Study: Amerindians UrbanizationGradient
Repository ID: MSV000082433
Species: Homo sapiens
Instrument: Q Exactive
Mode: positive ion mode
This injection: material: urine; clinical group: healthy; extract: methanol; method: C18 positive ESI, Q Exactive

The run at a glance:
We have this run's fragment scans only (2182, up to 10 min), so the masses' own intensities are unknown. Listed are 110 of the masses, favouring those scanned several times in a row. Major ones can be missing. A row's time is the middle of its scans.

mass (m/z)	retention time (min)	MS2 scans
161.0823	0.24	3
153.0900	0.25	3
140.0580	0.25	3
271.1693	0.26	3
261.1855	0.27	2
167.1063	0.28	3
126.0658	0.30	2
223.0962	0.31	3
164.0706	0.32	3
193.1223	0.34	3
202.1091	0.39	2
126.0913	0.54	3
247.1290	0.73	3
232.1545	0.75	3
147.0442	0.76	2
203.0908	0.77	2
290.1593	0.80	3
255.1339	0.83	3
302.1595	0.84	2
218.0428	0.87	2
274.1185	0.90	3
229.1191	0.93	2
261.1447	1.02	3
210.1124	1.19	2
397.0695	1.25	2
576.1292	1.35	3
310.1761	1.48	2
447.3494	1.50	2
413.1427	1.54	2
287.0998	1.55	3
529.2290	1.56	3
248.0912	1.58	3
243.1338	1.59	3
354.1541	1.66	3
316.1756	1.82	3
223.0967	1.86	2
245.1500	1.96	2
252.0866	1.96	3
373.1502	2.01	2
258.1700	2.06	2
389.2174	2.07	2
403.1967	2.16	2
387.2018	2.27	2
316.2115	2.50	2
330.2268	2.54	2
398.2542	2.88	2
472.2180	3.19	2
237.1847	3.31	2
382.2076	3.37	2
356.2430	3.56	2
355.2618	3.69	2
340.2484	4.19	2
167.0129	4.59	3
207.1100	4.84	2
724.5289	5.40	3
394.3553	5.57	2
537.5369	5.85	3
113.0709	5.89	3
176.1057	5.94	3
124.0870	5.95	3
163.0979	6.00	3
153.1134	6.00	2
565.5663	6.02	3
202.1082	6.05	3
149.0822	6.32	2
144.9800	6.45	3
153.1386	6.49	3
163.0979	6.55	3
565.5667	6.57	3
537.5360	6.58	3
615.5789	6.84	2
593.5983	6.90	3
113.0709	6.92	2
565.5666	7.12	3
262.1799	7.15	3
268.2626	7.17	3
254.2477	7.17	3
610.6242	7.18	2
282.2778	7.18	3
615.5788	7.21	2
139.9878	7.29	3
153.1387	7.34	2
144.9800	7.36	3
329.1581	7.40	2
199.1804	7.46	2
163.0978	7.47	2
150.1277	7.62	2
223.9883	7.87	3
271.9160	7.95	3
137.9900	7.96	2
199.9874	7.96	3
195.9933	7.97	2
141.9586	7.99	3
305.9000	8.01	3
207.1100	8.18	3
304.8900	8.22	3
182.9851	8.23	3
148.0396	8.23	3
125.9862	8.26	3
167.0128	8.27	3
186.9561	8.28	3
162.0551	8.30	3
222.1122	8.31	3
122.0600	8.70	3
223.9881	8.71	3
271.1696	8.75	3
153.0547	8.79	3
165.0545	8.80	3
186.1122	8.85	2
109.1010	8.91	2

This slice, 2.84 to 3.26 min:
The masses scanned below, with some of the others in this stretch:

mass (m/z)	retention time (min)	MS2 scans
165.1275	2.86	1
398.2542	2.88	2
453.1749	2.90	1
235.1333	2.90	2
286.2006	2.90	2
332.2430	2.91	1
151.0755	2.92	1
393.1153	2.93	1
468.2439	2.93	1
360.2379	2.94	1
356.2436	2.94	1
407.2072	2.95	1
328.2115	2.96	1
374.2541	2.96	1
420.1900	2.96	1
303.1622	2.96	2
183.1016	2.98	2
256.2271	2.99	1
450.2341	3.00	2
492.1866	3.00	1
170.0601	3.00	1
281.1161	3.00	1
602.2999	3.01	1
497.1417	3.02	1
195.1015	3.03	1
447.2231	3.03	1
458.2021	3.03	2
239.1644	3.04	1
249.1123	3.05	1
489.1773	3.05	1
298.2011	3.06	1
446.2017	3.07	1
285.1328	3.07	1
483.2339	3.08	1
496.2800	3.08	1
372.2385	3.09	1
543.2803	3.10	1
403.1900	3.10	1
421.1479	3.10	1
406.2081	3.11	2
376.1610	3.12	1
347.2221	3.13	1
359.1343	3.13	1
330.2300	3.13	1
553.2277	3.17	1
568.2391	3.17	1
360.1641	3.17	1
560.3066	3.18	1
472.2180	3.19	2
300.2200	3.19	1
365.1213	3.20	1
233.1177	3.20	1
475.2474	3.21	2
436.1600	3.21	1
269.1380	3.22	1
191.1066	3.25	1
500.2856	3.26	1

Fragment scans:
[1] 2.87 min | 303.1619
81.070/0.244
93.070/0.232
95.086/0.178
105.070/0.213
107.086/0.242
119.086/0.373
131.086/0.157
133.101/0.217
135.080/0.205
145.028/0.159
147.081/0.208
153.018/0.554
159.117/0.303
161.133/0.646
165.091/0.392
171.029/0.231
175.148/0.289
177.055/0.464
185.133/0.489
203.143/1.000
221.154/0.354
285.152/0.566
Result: Losses from the precursor: H2O to 285.152. Ranked ion formulas (unconfirmed): C15H27O4S+, score 0.86. Top candidate: [M+H]+ of C15H26O4S. If C15H27O4S+: peaks explained: 285.152 C15H25O3S+, 221.154 C14H21O2+, 203.143 C14H19O+, 185.133 C14H17+, 175.148 C13H19+, 165.091 C10H13O2+, 161.133 C12H17+, 159.117 C12H15+, 147.081 C10H11O+, 135.080 C9H11O+, 133.101 C10H13+, 131.086 C10H11+, 119.086 C9H11+, 107.086 C8H11+, 105.070 C8H9+, 95.086 C7H11+, 93.070 C7H9+, 81.070 C6H9+.

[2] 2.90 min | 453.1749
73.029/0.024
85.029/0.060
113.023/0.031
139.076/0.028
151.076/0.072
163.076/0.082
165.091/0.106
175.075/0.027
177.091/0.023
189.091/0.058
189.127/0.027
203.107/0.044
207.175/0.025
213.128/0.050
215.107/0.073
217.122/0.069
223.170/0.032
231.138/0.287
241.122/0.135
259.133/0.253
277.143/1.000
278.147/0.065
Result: C22H29O10+; most likely C22H28O10 as [M+H]+. No structure assigned. Estimated probability 0.87.
Annotated peaks: m/z 85.029 C4H5O2+ | m/z 151.076 C9H11O2+ | m/z 163.076 C10H11O2+ | m/z 165.091 C10H13O2+ | m/z 189.091 C12H13O2+ | m/z 203.107 C13H15O2+ | m/z 213.128 C15H17O+ | m/z 215.107 C14H15O2+ | m/z 217.122 C14H17O2+ | m/z 231.138 C15H19O2+ | m/z 241.122 C16H17O2+ | m/z 259.133 C16H19O3+ | m/z 277.143 C16H21O4+

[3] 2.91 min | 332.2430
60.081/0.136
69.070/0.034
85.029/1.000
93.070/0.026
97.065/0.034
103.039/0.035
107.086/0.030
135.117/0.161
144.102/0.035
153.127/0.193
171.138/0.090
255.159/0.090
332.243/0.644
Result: Level 3: CAR 10:0;O | C17H33NO5 | [M+H]+.
Annotated peaks: m/z 60.081 C3H10N+ | m/z 85.029 C4H5O2+ | m/z 135.117 C10H15+ | m/z 153.127 C10H17O+ | m/z 171.138 C10H19O2+ | m/z 255.159 C14H23O4+ | m/z 332.243 C17H34NO5+ precursor

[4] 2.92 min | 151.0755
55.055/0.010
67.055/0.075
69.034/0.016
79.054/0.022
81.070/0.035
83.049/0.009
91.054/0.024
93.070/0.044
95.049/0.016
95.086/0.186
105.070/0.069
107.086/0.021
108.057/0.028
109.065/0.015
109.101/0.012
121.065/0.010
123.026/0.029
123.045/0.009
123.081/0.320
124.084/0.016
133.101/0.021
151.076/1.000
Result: Composition C9H11O2+; not identified further. Possibly formed in the source. Estimated probability 1.00.
Annotated peaks: m/z 67.055 C5H7+ (C4H4O2 lost) | m/z 69.034 C4H5O+ (C5H6O lost) | m/z 79.054 C6H7+ (C3H4O2 lost) | m/z 81.070 C6H9+ (C3H2O2 lost) | m/z 91.054 C7H7+ (C2H4O2 lost) | m/z 93.070 C7H9+ (C2H2O2 lost) | m/z 95.049 C6H7O+ (C3H4O lost) | m/z 95.086 C7H11+ (C2O2 lost) | m/z 105.070 C8H9+ (CH2O2 lost) | m/z 107.086 C8H11+ (CO2 lost) | m/z 109.065 C7H9O+ (C2H2O lost) | m/z 123.081 C8H11O+ (CO lost) | m/z 151.076 C9H11O2+ precursor

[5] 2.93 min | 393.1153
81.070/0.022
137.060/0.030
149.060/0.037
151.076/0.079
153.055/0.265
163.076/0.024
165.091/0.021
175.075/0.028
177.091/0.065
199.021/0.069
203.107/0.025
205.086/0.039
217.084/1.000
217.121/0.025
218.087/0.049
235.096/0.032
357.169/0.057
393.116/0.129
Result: C17H22NaO9+; most likely C17H22O9 as [M+Na]+. No structure assigned. Estimated probability 0.90.
Annotated peaks: m/z 151.076 C9H11O2+ | m/z 153.055 C8H9O3+ | m/z 177.091 C11H13O2+ | m/z 199.021 C6H8NaO6+ | m/z 217.084 C11H14NaO3+ | m/z 393.116 C17H22NaO9+ precursor

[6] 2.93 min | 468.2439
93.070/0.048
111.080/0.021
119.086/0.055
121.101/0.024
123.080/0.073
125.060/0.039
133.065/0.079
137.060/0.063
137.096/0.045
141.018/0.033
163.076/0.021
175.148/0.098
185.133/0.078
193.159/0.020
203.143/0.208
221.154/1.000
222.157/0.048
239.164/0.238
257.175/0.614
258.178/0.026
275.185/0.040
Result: C20H38NO11+; most likely C20H34O11 as [M+NH4]+. No structure assigned. Estimated probability 0.98.
Annotated peaks: m/z 93.070 C7H9+ | m/z 119.086 C9H11+ | m/z 123.080 C8H11O+ | m/z 133.065 C9H9O+ | m/z 137.060 C8H9O2+ | m/z 137.096 C9H13O+ | m/z 175.148 C13H19+ | m/z 185.133 C14H17+ | m/z 203.143 C14H19O+ | m/z 221.154 C14H21O2+ | m/z 239.164 C14H23O3+ | m/z 257.175 C14H25O4+

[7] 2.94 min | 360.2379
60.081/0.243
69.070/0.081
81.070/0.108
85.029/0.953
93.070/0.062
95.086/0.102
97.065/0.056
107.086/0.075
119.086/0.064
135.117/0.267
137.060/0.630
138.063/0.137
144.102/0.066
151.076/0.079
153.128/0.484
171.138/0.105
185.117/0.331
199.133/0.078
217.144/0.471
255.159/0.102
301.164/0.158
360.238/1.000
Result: [M+H]+ of CAR 11:1;O2, C18H33NO6 (rule-based lipid annotation). The places of the oxygens and of any double bond are not determined.
Annotated peaks: m/z 60.081 C3H10N+ | m/z 69.070 C5H9+ | m/z 81.070 C6H9+ | m/z 85.029 C4H5O2+ | m/z 93.070 C7H9+ | m/z 95.086 C7H11+ | m/z 97.065 C6H9O+ | m/z 107.086 C8H11+ | m/z 119.086 C9H11+ | m/z 135.117 C10H15+ | m/z 137.060 C8H9O2+ | m/z 144.102 C7H14NO2+ | m/z 151.076 C9H11O2+ | m/z 153.128 C10H17O+ | m/z 171.138 C10H19O2+ | m/z 185.117 C10H17O3+ | m/z 199.133 C11H19O3+ | m/z 217.144 C11H21O4+ | m/z 255.159 C14H23O4+ | m/z 301.164 C15H25O6+ (C3H9N lost) | m/z 360.238 C18H34NO6+ precursor

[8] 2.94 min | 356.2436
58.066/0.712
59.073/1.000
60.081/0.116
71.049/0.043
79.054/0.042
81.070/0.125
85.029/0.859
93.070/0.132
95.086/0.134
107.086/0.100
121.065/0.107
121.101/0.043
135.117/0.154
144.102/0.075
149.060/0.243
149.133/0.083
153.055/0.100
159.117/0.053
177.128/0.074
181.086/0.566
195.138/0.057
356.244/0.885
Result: CAR 12:2;O, C19H33NO5, [M+H]+; acylcarnitine by its class-specific fragments. Only the carbons, unsaturation and extra oxygens of the chain are known.
Annotated peaks: m/z 58.066 C3H8N+ | m/z 60.081 C3H10N+ | m/z 71.049 C4H7O+ | m/z 79.054 C6H7+ | m/z 81.070 C6H9+ | m/z 85.029 C4H5O2+ | m/z 93.070 C7H9+ | m/z 95.086 C7H11+ | m/z 107.086 C8H11+ | m/z 121.065 C8H9O+ | m/z 121.101 C9H13+ | m/z 135.117 C10H15+ | m/z 144.102 C7H14NO2+ | m/z 149.060 C9H9O2+ | m/z 149.133 C11H17+ | m/z 153.055 C8H9O3+ | m/z 159.117 C12H15+ | m/z 177.128 C12H17O+ | m/z 181.086 C10H13O3+ | m/z 195.138 C12H19O2+ | m/z 356.244 C19H34NO5+ precursor

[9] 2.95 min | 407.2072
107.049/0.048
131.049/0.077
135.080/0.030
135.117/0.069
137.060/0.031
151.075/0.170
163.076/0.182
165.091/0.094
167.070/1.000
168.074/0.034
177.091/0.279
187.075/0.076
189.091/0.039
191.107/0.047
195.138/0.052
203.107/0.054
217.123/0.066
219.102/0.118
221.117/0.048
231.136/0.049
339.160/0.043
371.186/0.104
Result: Losses from the precursor: 2 H2O to 371.186. Ranked ion formulas (unconfirmed): C22H31O7+, score 0.61; C23H27N4O3+, score 0.38. Top candidate: [M+H]+ of C22H30O7. If C22H31O7+: assigned product ions: 371.186 C22H27O5+, 339.160 C21H23O4+, 221.117 C13H17O3+, 219.102 C13H15O3+, 217.123 C14H17O2+, 203.107 C13H15O2+, 195.138 C12H19O2+, 191.107 C12H15O2+, 187.075 C12H11O2+, 177.091 C11H13O2+, 167.070 C9H11O3+, 165.091 C10H13O2+, 163.076 C10H11O2+, 151.075 C9H11O2+, 135.117 C10H15+, 131.049 C9H7O+, 107.049 C7H7O+.

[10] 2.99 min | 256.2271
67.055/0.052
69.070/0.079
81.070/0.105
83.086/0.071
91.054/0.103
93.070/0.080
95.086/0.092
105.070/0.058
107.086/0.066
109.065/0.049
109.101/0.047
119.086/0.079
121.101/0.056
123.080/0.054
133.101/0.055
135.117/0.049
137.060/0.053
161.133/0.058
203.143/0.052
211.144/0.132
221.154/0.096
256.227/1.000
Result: Tentative composition C15H30NO2+. Estimated probability 0.68.
Annotated peaks: m/z 67.055 C5H7+ | m/z 69.070 C5H9+ | m/z 81.070 C6H9+ | m/z 83.086 C6H11+ | m/z 91.054 C7H7+ | m/z 93.070 C7H9+ | m/z 95.086 C7H11+ | m/z 105.070 C8H9+ | m/z 107.086 C8H11+ | m/z 109.065 C7H9O+ | m/z 109.101 C8H13+ | m/z 119.086 C9H11+ | m/z 121.101 C9H13+ | m/z 123.080 C8H11O+ | m/z 133.101 C10H13+ | m/z 135.117 C10H15+ | m/z 161.133 C12H17+ | m/z 256.227 C15H30NO2+ precursor

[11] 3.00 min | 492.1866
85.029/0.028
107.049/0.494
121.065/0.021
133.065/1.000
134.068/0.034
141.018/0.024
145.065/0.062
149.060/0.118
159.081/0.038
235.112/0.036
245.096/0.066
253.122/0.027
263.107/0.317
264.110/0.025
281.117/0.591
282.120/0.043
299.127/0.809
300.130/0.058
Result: Tentatively Enterolactone 3''-glucuronide, O=C1OCC(Cc2cccc(OC3OC(C(=O)O)C(O)C(O)C3O)c2)C1Cc1cccc(O)c1 or a related isomer (C24H26O10, [M+NH4]+). Estimated probability 0.52.
Ranked candidates for C24H26O10 [M+NH4]+: Enterolactone 3''-glucuronide, O=C1OCC(Cc2cccc(OC3OC(C(=O)O)C(O)C(O)C3O)c2)C1Cc1cccc(O)c1, p=26% | Enterolactone 3'-glucuronide, O=C1OCC(Cc2cccc(O)c2)C1Cc1cccc(OC2OC(C(=O)O)C(O)C(O)C2O)c1, p=24% | not listed, p=50%
Annotated peaks: m/z 107.049 C7H7O+ | m/z 133.065 C9H9O+ | m/z 145.065 C10H9O+ | m/z 149.060 C9H9O2+ | m/z 245.096 C18H13O+ | m/z 263.107 C18H15O2+ | m/z 281.117 C18H17O3+ | m/z 299.127 C18H19O4+

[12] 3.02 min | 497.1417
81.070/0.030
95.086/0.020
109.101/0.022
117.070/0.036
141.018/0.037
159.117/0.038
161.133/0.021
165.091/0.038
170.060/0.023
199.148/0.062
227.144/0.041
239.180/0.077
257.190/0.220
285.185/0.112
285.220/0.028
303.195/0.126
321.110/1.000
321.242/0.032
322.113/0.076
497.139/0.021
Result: Elutes with scan 11, and together they fit one molecule, C24H26O10, as [M+NH4]+ there and [M+Na]+ here. That would make the ion C24H26NaO10+.
Annotated peaks: m/z 199.148 C15H19+ | m/z 227.144 C16H19O+ | m/z 239.180 C18H23+ | m/z 321.110 C18H18NaO4+ | m/z 497.139 C24H26NaO10+ precursor

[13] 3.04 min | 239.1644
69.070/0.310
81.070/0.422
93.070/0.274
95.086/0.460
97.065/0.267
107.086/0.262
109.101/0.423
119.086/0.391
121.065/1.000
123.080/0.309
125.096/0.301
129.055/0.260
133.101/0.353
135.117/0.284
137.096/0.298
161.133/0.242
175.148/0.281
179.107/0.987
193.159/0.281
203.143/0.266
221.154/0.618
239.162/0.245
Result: Composition C14H23O3+; not identified further. Estimated probability 1.00.
Annotated peaks: m/z 69.070 C5H9+ | m/z 81.070 C6H9+ | m/z 93.070 C7H9+ | m/z 95.086 C7H11+ | m/z 97.065 C6H9O+ | m/z 107.086 C8H11+ | m/z 109.101 C8H13+ | m/z 119.086 C9H11+ | m/z 121.065 C8H9O+ | m/z 123.080 C8H11O+ | m/z 125.096 C8H13O+ | m/z 129.055 C6H9O3+ | m/z 133.101 C10H13+ | m/z 135.117 C10H15+ | m/z 137.096 C9H13O+ | m/z 161.133 C12H17+ (C2H6O3 lost) | m/z 175.148 C13H19+ (CH2O2 + H2O lost) | m/z 179.107 C11H15O2+ (C3H8O lost) | m/z 193.159 C13H21O+ (CH2O2 lost) | m/z 203.143 C14H19O+ (2 H2O lost) | m/z 221.154 C14H21O2+ (H2O lost) | m/z 239.162 C14H23O3+ precursor

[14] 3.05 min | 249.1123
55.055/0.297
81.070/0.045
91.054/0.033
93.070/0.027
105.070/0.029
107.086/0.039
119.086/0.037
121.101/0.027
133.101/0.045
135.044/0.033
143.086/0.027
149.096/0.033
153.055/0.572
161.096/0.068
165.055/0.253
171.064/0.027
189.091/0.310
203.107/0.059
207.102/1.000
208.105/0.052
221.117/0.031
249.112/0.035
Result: Composition C14H17O4+; not identified further. Estimated probability 1.00.
Annotated peaks: m/z 55.055 C4H7+ | m/z 81.070 C6H9+ | m/z 133.101 C10H13+ | m/z 153.055 C8H9O3+ (C6H8O lost) | m/z 161.096 C11H13O+ (C3H4O3 lost) | m/z 165.055 C9H9O3+ (C5H8O lost) | m/z 189.091 C12H13O2+ (C2H4O2 lost) | m/z 203.107 C13H15O2+ (CH2O2 lost) | m/z 207.102 C12H15O3+ (C2H2O lost) | m/z 249.112 C14H17O4+ precursor

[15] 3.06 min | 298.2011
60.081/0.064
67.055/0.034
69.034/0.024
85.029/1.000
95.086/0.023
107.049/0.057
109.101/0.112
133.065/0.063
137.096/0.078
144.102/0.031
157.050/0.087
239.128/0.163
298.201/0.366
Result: Fragments are those of a acylcarnitine. Mass fits CAR 9:2, C16H27NO4, as [M+H]+.
Annotated peaks: m/z 60.081 C3H10N+ | m/z 85.029 C4H5O2+ | m/z 107.049 C7H7O+ | m/z 109.101 C8H13+ | m/z 133.065 C9H9O+ | m/z 137.096 C9H13O+ | m/z 157.050 C7H9O4+ | m/z 239.128 C13H19O4+ (C3H9N lost) | m/z 298.201 C16H28NO4+ precursor

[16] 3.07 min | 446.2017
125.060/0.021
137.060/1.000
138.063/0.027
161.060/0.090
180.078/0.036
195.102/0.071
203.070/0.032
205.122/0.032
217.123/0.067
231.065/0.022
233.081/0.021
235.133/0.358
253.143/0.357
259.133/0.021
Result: C20H32NO10+; most likely C20H28O10 as [M+NH4]+. No structure assigned. Estimated probability 0.99.
Annotated peaks: m/z 137.060 C8H9O2+ | m/z 161.060 C10H9O2+ | m/z 195.102 C11H15O3+ | m/z 217.123 C14H17O2+ | m/z 235.133 C14H19O3+ | m/z 253.143 C14H21O4+

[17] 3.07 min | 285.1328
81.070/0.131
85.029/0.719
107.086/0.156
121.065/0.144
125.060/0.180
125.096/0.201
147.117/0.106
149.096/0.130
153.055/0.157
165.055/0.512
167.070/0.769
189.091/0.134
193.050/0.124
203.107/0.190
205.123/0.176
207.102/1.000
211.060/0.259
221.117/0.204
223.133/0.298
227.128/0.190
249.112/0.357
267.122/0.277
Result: C14H21O6+; most likely C14H20O6 as [M+H]+. No structure assigned. Estimated probability 0.98.
Ranked candidates for C14H20O6 [M+H]+: Cc1c(CCCC(C)O)oc(CCC(=O)O)c1C(=O)O, p=21% | not listed, p=79%
Annotated peaks: m/z 81.070 C6H9+ | m/z 85.029 C4H5O2+ | m/z 107.086 C8H11+ | m/z 121.065 C8H9O+ | m/z 125.060 C7H9O2+ | m/z 125.096 C8H13O+ | m/z 147.117 C11H15+ | m/z 149.096 C10H13O+ | m/z 153.055 C8H9O3+ | m/z 165.055 C9H9O3+ | m/z 167.070 C9H11O3+ | m/z 189.091 C12H13O2+ | m/z 203.107 C13H15O2+ | m/z 205.123 C13H17O2+ (CH4O4 lost) | m/z 207.102 C12H15O3+ (C2H6O3 lost) | m/z 211.060 C10H11O5+ (C4H10O lost) | m/z 221.117 C13H17O3+ (CH2O2 + H2O lost) | m/z 223.133 C13H19O3+ (CH2O3 lost) | m/z 227.128 C12H19O4+ (C2H2O2 lost) | m/z 249.112 C14H17O4+ (2 H2O lost) | m/z 267.122 C14H19O5+ (H2O lost)

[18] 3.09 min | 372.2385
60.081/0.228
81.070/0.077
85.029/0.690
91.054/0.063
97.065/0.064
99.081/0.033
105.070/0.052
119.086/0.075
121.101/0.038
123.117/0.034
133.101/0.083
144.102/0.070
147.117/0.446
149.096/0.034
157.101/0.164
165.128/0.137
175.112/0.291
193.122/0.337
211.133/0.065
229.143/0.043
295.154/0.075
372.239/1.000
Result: acylcarnitine; CAR 12:2;O2; C19H33NO6; [M+H]+. The places of the oxygens and of any double bond are not determined.
Annotated peaks: m/z 60.081 C3H10N+ | m/z 81.070 C6H9+ | m/z 85.029 C4H5O2+ | m/z 91.054 C7H7+ | m/z 97.065 C6H9O+ | m/z 99.081 C6H11O+ | m/z 105.070 C8H9+ | m/z 119.086 C9H11+ | m/z 121.101 C9H13+ | m/z 123.117 C9H15+ | m/z 133.101 C10H13+ | m/z 144.102 C7H14NO2+ | m/z 147.117 C11H15+ | m/z 149.096 C10H13O+ | m/z 157.101 C12H13+ | m/z 165.128 C11H17O+ | m/z 175.112 C12H15O+ | m/z 193.122 C12H17O2+ | m/z 211.133 C12H19O3+ | m/z 229.143 C12H21O4+ | m/z 295.154 C16H23O5+ | m/z 372.239 C19H34NO6+ precursor

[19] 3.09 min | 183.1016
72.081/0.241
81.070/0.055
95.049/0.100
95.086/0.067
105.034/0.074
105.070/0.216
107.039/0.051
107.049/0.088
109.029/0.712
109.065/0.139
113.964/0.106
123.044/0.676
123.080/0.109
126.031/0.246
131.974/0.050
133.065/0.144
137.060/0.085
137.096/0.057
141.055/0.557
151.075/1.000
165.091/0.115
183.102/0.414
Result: Composition C10H15O3+; not identified further. Estimated probability 1.00.
Annotated peaks: m/z 81.070 C6H9+ | m/z 95.049 C6H7O+ (C4H8O2 lost) | m/z 95.086 C7H11+ (C3H4O3 lost) | m/z 105.034 C7H5O+ | m/z 105.070 C8H9+ (C2H6O3 lost) | m/z 107.049 C7H7O+ (C3H8O2 lost) | m/z 109.029 C6H5O2+ (C4H10O lost) | m/z 109.065 C7H9O+ (C3H6O2 lost) | m/z 123.044 C7H7O2+ (C3H8O lost) | m/z 123.080 C8H11O+ (C2H4O2 lost) | m/z 126.031 C6H6O3+• | m/z 133.065 C9H9O+ | m/z 137.060 C8H9O2+ (C2H6O lost) | m/z 137.096 C9H13O+ (CH2O2 lost) | m/z 141.055 C7H9O3+ (C3H6 lost) | m/z 151.075 C9H11O2+ (CH4O lost) | m/z 165.091 C10H13O2+ (H2O lost) | m/z 183.102 C10H15O3+ precursor

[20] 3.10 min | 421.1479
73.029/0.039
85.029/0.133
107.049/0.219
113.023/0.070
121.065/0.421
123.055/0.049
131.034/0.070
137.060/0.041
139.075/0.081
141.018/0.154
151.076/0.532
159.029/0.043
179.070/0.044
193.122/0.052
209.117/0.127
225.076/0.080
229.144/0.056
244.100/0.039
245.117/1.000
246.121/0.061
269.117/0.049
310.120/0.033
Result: C21H25O9+; most likely C21H24O9 as [M+H]+. No structure assigned. Estimated probability 0.73.
Annotated peaks: m/z 85.029 C4H5O2+ | m/z 107.049 C7H7O+ | m/z 113.023 C5H5O3+ | m/z 121.065 C8H9O+ | m/z 131.034 C5H7O4+ | m/z 137.060 C8H9O2+ | m/z 139.075 C8H11O2+ | m/z 141.018 C6H5O4+ | m/z 151.076 C9H11O2+ | m/z 159.029 C6H7O5+ | m/z 179.070 C10H11O3+ | m/z 193.122 C12H17O2+ | m/z 209.117 C12H17O3+ | m/z 225.076 C11H13O5+ | m/z 245.117 C15H17O3+ | m/z 269.117 C17H17O3+

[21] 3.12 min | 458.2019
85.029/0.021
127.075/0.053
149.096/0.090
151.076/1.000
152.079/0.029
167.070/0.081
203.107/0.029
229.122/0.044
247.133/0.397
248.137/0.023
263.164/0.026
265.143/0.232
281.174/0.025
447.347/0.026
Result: C21H32NO10+; most likely C21H28O10 as [M+NH4]+. No structure assigned. Estimated probability 0.97. Likely class: Organooxygen compounds.
Ranked candidates for C21H28O10 [M+NH4]+: gamma-CEHC glucuronide, Cc1c(OC2OC(C(=O)O)C(O)C(O)C2O)cc2c(c1C)OC(C)(CCC(=O)O)CC2, p=45% | not listed, p=55%
Annotated peaks: m/z 127.075 C7H11O2+ | m/z 149.096 C10H13O+ | m/z 151.076 C9H11O2+ | m/z 167.070 C9H11O3+ | m/z 229.122 C15H17O2+ | m/z 247.133 C15H19O3+ | m/z 265.143 C15H21O4+

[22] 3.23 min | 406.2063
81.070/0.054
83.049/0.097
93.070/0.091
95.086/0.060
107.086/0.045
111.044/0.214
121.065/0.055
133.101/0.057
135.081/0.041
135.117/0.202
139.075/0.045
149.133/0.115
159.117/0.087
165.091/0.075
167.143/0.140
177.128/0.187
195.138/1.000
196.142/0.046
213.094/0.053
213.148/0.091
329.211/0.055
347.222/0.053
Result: C18H32NO9+; most likely C18H28O9 as [M+NH4]+. No structure assigned. Estimated probability 0.97.
Annotated peaks: m/z 81.070 C6H9+ | m/z 83.049 C5H7O+ | m/z 93.070 C7H9+ | m/z 95.086 C7H11+ | m/z 107.086 C8H11+ | m/z 111.044 C6H7O2+ | m/z 121.065 C8H9O+ | m/z 133.101 C10H13+ | m/z 135.081 C9H11O+ | m/z 135.117 C10H15+ | m/z 139.075 C8H11O2+ | m/z 149.133 C11H17+ | m/z 159.117 C12H15+ | m/z 165.091 C10H13O2+ | m/z 167.143 C11H19O+ | m/z 177.128 C12H17O+ | m/z 195.138 C12H19O2+ | m/z 213.148 C12H21O3+

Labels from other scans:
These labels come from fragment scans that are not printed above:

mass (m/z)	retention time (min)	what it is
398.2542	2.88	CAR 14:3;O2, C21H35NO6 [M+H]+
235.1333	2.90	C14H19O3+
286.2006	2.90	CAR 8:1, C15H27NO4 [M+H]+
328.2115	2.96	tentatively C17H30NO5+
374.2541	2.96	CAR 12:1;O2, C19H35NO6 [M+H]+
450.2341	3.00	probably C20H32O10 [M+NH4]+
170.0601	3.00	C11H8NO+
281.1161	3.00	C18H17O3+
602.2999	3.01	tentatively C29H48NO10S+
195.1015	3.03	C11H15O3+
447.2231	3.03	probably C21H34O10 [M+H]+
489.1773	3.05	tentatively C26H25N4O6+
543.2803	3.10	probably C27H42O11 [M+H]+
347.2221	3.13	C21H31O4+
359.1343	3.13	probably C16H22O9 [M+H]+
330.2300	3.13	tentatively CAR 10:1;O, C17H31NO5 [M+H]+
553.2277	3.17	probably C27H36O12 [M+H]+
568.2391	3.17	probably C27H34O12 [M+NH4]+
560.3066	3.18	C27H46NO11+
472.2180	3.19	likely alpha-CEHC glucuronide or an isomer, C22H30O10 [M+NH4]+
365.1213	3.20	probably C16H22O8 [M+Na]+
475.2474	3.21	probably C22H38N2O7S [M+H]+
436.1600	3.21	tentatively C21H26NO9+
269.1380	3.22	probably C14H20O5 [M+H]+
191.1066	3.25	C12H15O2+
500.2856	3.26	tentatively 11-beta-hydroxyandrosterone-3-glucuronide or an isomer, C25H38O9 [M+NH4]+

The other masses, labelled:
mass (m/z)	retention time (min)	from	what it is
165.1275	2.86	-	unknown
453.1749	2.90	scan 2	probably C22H28O10 [M+H]+
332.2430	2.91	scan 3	CAR 10:0;O, C17H33NO5 [M+H]+
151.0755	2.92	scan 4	C9H11O2+
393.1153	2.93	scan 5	probably C17H22O9 [M+Na]+
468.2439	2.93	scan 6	probably C20H34O11 [M+NH4]+
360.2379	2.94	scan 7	CAR 11:1;O2, C18H33NO6 [M+H]+
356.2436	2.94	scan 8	CAR 12:2;O, C19H33NO5 [M+H]+
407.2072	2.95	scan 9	unknown
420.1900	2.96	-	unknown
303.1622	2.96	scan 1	unknown
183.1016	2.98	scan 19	C10H15O3+
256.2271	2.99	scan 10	tentatively C15H30NO2+
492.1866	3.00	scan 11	tentatively Enterolactone 3''-glucuronide or an isomer, C24H26O10 [M+NH4]+
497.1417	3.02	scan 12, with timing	probably [M+Na]+ of the molecule that gives 492.1866 (tentatively Enterolactone 3''-glucuronide or an isomer)
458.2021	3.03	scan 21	probably C21H28O10 [M+NH4]+
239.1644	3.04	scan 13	C14H23O3+
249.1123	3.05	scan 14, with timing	probably [M+H-2H2O]+ of the molecule that gives 285.1328 (C14H20O6)
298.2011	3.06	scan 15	CAR 9:2, C16H27NO4 [M+H]+
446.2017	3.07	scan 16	probably C20H28O10 [M+NH4]+
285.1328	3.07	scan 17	probably C14H20O6 [M+H]+
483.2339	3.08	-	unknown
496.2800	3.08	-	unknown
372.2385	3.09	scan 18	CAR 12:2;O2, C19H33NO6 [M+H]+
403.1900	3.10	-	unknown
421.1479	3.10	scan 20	probably C21H24O9 [M+H]+
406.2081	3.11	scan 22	probably C18H28O9 [M+NH4]+
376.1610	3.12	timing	probably [M+NH4]+ of the molecule that gives 359.1343 (C16H22O9)
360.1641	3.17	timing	probably [M+NH4]+ of the molecule that gives 365.1213 (C16H22O8)
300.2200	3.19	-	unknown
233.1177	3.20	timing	probably [M+H-2H2O]+ of the molecule that gives 269.1380 (C14H20O5)

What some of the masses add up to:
- At 3.00 min, 2 masses probably come from one molecule, tentatively Enterolactone 3''-glucuronide or an isomer (C24H26O10): 492.1866 [M+NH4]+ and 497.1417 [M+Na]+.
- At 3.07 min, 2 masses probably come from one molecule, C14H20O6: 285.1328 [M+H]+ and 249.1123 [M+H-2H2O]+.
- At 3.13 min, 2 masses probably come from one molecule, C16H22O9: 359.1343 [M+H]+ and 376.1610 [M+NH4]+.
- At 3.20 min, 2 masses probably come from one molecule, C16H22O8: 365.1213 [M+Na]+ and 360.1641 [M+NH4]+.
- At 3.22 min, 2 masses probably come from one molecule, C14H20O5: 269.1380 [M+H]+ and 233.1177 [M+H-2H2O]+.